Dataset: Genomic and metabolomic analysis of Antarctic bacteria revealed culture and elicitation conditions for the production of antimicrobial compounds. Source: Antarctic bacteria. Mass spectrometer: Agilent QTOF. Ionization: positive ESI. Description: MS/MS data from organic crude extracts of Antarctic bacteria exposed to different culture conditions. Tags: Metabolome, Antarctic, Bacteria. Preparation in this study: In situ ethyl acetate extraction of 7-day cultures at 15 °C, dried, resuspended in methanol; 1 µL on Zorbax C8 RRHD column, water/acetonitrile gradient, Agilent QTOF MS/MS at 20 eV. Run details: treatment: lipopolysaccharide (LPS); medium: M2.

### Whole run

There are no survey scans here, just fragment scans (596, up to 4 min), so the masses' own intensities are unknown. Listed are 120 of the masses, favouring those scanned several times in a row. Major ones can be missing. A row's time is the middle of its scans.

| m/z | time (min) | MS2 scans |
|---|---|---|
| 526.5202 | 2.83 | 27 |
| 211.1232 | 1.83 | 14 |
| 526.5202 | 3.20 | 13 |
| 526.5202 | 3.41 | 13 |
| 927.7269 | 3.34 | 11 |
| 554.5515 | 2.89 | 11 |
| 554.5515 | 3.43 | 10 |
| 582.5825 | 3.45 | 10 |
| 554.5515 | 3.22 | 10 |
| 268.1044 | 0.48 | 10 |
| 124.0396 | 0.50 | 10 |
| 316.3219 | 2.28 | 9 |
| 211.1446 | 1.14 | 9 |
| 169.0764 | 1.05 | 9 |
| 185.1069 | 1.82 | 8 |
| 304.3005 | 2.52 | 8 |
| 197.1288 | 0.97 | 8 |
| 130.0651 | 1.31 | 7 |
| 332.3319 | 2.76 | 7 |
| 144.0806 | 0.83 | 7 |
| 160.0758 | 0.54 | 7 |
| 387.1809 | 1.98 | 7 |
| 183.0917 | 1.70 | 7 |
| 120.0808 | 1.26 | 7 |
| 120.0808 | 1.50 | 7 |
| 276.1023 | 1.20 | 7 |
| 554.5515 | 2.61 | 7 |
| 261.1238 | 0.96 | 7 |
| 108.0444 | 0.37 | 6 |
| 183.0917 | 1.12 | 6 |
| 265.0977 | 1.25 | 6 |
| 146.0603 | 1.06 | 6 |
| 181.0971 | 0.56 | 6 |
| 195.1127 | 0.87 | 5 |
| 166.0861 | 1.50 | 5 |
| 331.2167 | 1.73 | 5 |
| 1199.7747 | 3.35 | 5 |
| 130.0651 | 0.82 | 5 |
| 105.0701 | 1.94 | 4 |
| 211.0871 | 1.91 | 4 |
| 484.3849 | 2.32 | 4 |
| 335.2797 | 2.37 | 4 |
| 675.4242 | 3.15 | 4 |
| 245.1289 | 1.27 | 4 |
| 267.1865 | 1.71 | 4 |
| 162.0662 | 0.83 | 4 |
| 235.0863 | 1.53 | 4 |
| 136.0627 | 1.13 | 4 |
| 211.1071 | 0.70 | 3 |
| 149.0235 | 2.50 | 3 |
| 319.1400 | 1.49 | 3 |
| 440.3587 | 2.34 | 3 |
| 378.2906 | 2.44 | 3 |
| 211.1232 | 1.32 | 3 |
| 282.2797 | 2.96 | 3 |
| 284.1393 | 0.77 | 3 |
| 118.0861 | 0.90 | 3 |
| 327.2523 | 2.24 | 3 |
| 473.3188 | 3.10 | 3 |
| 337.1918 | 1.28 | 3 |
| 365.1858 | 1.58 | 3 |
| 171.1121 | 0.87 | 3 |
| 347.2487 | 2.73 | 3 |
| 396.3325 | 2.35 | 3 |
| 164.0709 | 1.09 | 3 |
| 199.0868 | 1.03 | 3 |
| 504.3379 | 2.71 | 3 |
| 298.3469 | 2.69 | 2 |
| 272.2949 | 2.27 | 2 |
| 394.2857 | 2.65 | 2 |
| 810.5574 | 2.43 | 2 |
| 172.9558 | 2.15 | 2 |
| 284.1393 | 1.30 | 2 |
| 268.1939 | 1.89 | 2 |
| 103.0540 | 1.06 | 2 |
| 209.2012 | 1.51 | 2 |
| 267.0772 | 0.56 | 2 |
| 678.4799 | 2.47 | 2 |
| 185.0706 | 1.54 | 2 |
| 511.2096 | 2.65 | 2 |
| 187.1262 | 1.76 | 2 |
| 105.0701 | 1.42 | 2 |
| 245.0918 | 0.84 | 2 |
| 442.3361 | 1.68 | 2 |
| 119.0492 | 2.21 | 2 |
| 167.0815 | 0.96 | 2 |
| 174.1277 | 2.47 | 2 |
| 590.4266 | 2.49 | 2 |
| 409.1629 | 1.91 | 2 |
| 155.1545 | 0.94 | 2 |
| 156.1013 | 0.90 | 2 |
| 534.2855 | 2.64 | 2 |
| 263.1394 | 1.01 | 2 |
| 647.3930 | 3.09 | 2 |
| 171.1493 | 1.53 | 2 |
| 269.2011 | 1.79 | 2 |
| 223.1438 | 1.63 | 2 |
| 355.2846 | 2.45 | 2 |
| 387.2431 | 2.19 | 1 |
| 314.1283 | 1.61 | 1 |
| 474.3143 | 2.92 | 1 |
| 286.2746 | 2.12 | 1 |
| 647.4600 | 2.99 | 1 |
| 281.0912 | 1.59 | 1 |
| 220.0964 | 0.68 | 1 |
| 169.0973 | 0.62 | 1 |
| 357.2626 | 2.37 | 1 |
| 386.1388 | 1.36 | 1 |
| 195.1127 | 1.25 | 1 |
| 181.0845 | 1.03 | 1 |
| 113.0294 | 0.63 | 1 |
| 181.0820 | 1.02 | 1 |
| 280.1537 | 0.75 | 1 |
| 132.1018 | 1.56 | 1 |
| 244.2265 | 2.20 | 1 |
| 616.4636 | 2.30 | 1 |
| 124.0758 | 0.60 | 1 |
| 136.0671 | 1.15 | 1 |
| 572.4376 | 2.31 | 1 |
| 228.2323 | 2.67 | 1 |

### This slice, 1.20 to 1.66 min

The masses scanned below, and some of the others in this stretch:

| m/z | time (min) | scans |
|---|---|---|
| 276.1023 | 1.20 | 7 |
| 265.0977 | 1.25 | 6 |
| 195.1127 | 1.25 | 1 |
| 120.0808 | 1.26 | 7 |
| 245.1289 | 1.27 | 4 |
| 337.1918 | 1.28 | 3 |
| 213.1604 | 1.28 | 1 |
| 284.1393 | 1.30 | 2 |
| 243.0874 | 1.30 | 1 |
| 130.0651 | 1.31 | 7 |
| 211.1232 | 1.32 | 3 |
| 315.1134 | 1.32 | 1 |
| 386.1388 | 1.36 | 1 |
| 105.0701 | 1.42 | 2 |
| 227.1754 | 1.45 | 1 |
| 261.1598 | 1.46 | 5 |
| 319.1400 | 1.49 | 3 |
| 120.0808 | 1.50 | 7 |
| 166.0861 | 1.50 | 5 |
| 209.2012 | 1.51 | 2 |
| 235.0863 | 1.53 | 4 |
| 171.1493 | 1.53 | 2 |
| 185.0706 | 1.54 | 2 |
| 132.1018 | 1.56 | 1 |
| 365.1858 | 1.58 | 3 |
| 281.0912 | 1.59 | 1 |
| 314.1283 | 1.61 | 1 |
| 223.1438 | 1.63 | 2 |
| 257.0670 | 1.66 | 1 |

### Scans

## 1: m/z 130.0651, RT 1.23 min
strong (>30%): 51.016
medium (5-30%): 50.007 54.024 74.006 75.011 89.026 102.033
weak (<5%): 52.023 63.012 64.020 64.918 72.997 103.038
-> Ion formula probably C9H8N+. Some main peaks are unassigned, so the spectrum may be mixed.

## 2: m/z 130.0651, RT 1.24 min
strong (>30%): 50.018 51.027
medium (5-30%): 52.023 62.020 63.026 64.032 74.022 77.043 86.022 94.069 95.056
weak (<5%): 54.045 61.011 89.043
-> Ion formula C9H8N+; adduct and structure open. Some main peaks are unassigned, so the spectrum may be mixed.

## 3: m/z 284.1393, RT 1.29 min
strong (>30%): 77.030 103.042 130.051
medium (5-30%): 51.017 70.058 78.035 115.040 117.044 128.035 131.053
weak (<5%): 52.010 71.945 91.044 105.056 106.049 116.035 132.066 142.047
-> Ion formula C16H18N3O2+; adduct and structure open. This scan alone may not settle the call. Some main peaks are unassigned, so the spectrum may be mixed.

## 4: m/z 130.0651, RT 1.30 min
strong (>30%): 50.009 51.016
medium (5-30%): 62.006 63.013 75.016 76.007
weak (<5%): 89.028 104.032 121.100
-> Ion formula probably C9H8N+. Some main peaks are unassigned, so the spectrum may be mixed.

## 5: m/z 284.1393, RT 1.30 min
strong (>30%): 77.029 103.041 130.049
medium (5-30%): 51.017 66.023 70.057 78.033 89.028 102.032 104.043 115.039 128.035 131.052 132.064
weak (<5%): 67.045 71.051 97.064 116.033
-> Ion formula C16H18N3O2+; adduct and structure open. This scan alone may not settle the call. Some main peaks are unassigned, so the spectrum may be mixed.

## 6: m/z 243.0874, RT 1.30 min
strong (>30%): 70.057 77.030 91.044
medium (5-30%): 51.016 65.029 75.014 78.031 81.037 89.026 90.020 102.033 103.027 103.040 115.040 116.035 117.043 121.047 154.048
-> Ion formula probably C12H11N4O2+. This scan alone may not settle the call. Some main peaks are unassigned, so the spectrum may be mixed.

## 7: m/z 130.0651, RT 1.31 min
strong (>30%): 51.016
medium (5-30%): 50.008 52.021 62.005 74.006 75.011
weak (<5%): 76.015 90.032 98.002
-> Ion formula probably C9H8N+. Some main peaks are unassigned, so the spectrum may be mixed.

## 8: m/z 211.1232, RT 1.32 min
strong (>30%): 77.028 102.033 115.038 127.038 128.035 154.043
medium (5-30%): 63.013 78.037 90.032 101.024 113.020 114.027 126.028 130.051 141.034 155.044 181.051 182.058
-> Ion formula probably C14H15N2+. This scan alone may not settle the call. Some main peaks are unassigned, so the spectrum may be mixed.

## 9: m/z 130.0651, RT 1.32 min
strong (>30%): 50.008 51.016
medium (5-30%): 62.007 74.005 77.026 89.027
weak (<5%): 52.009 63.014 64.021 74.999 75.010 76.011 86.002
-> Ion formula probably C9H8N+. Some main peaks are unassigned, so the spectrum may be mixed.

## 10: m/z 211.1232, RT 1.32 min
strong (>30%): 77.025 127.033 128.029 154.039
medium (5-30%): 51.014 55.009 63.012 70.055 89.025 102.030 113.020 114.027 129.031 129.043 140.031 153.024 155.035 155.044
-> Ion formula probably C14H15N2+. This scan alone may not settle the call. Some main peaks are unassigned, so the spectrum may be mixed.

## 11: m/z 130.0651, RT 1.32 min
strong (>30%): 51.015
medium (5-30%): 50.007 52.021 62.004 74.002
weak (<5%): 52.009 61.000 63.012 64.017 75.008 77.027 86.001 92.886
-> Ion formula probably C9H8N+. Some main peaks are unassigned, so the spectrum may be mixed.

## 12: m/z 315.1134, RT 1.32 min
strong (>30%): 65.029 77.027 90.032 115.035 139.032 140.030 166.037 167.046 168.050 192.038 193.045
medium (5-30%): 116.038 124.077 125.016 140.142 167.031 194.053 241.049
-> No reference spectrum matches. No confident formula. Small ions: 140.142 C9H18N+.

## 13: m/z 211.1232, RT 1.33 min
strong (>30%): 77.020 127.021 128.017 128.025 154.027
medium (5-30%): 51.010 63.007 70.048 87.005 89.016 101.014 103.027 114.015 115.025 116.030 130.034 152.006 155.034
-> Ion formula probably C14H15N2+. This scan alone may not settle the call. Some main peaks are unassigned, so the spectrum may be mixed.

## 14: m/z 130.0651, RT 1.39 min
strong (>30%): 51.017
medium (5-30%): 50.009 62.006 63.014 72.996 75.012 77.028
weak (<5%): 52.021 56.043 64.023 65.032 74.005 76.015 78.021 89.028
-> Ion formula probably C9H8N+. Some main peaks are unassigned, so the spectrum may be mixed.

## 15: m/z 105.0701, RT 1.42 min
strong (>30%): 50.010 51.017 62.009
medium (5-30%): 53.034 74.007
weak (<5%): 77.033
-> Ion formula C8H9+; adduct and structure open. Some main peaks are unassigned, so the spectrum may be mixed.

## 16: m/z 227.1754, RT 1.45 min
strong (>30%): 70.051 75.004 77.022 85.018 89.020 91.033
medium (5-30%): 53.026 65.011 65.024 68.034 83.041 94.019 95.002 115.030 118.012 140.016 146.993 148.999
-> Ion formula probably C12H23N2O2+. This scan alone may not settle the call. Some main peaks are unassigned, so the spectrum may be mixed.

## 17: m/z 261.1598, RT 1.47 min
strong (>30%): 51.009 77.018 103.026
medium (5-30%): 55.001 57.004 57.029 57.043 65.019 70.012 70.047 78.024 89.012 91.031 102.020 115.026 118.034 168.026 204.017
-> Ion formula probably C15H21N2O2+. This scan alone may not settle the call. Some main peaks are unassigned, so the spectrum may be mixed.

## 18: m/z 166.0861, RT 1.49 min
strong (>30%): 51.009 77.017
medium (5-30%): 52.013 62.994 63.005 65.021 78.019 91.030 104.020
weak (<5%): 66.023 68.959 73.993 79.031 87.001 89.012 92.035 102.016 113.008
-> Likely formula C9H11NO2 ([M+H]+, ion C9H12NO2+).
Structure candidates for C9H11NO2 [M+H]+, most likely first: 4-(Dimethylamino)benzoic acid, CN(C)c1ccc(C(=O)O)cc1 (17%); Phenylalanine, NC(Cc1ccccc1)C(=O)O (11%); Methyl 2-(methylamino)benzoate, CNc1ccccc1C(=O)OC (3%); none of these (69%)

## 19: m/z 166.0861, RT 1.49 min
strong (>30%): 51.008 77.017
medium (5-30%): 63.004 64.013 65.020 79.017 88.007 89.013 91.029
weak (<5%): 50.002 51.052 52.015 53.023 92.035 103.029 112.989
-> Ion formula C9H12NO2+; adduct and structure open. Some main peaks are unassigned, so the spectrum may be mixed.

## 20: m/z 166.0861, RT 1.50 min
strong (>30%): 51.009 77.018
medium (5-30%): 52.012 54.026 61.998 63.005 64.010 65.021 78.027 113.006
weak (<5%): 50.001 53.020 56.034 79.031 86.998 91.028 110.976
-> Likely formula C9H11NO2 ([M+H]+, ion C9H12NO2+).
Structure candidates for C9H11NO2 [M+H]+, most likely first: 4-(Dimethylamino)benzoic acid, CN(C)c1ccc(C(=O)O)cc1 (17%); Phenylalanine, NC(Cc1ccccc1)C(=O)O (11%); Methyl 2-(methylamino)benzoate, CNc1ccccc1C(=O)OC (3%); none of these (69%)

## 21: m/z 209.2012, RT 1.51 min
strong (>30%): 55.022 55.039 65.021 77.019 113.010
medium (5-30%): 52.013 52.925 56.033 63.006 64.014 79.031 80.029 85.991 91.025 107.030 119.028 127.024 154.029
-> Ion formula C13H25N2+; adduct and structure open. This scan alone may not settle the call. Some main peaks are unassigned, so the spectrum may be mixed.

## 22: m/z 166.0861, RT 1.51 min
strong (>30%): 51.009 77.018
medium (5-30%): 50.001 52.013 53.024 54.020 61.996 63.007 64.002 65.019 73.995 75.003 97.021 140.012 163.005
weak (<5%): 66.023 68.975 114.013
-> Likely formula C9H11NO2 ([M+H]+, ion C9H12NO2+). Some main peaks are unassigned, so the spectrum may be mixed.

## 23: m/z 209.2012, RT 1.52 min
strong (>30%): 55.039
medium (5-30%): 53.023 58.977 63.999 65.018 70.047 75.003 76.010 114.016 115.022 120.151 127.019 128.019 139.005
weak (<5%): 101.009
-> Ion formula probably C13H25N2+. This scan alone may not settle the call. Some main peaks are unassigned, so the spectrum may be mixed.

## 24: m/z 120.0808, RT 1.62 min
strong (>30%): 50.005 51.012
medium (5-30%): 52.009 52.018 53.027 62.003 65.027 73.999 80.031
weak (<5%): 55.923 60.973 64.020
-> Ion formula probably C8H10N+. Some main peaks are unassigned, so the spectrum may be mixed.

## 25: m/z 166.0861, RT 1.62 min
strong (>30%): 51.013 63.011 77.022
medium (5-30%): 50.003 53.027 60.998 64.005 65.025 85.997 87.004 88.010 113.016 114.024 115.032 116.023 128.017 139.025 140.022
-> Ion formula probably C9H12NO2+. Some main peaks are unassigned, so the spectrum may be mixed.

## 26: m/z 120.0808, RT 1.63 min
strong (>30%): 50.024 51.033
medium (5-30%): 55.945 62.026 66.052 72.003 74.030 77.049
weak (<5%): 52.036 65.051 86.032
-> Ion formula C8H10N+; adduct and structure open. This scan alone may not settle the call. Some main peaks are unassigned, so the spectrum may be mixed.

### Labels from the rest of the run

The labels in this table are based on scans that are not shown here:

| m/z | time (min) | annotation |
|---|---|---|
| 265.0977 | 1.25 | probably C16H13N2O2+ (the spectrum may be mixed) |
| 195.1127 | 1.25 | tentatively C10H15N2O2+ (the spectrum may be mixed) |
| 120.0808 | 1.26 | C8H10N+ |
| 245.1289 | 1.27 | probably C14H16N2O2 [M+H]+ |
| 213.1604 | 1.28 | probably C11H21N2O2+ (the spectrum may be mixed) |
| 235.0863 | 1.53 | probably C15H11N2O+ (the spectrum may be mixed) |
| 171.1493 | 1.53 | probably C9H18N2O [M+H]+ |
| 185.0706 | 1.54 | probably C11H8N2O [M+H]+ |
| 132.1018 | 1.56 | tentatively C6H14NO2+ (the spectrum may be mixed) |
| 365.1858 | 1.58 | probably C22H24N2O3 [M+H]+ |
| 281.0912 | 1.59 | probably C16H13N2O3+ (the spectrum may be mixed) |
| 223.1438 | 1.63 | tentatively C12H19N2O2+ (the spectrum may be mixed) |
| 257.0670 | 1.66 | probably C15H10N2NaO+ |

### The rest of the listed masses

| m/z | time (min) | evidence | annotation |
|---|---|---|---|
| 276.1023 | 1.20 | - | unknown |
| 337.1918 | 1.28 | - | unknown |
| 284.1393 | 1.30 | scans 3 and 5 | probably C16H18N3O2+ (the spectrum may be mixed) |
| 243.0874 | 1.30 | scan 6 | tentatively C12H11N4O2+ (the spectrum may be mixed) |
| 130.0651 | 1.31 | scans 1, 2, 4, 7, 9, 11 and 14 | tentatively C9H8N+ (the spectrum may be mixed) |
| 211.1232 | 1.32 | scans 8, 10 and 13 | tentatively C14H15N2+ (the spectrum may be mixed) |
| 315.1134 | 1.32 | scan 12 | unknown |
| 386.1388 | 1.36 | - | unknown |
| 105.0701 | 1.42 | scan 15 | probably C8H9+ (the spectrum may be mixed) |
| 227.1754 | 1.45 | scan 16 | tentatively C12H23N2O2+ (the spectrum may be mixed) |
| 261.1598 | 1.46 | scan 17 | tentatively C15H21N2O2+ (the spectrum may be mixed) |
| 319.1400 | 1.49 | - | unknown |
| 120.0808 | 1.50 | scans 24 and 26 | tentatively C8H10N+ (the spectrum may be mixed) |
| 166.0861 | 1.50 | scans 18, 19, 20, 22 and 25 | probably C9H11NO2 [M+H]+ |
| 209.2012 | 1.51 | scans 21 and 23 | probably C13H25N2+ (the spectrum may be mixed) |
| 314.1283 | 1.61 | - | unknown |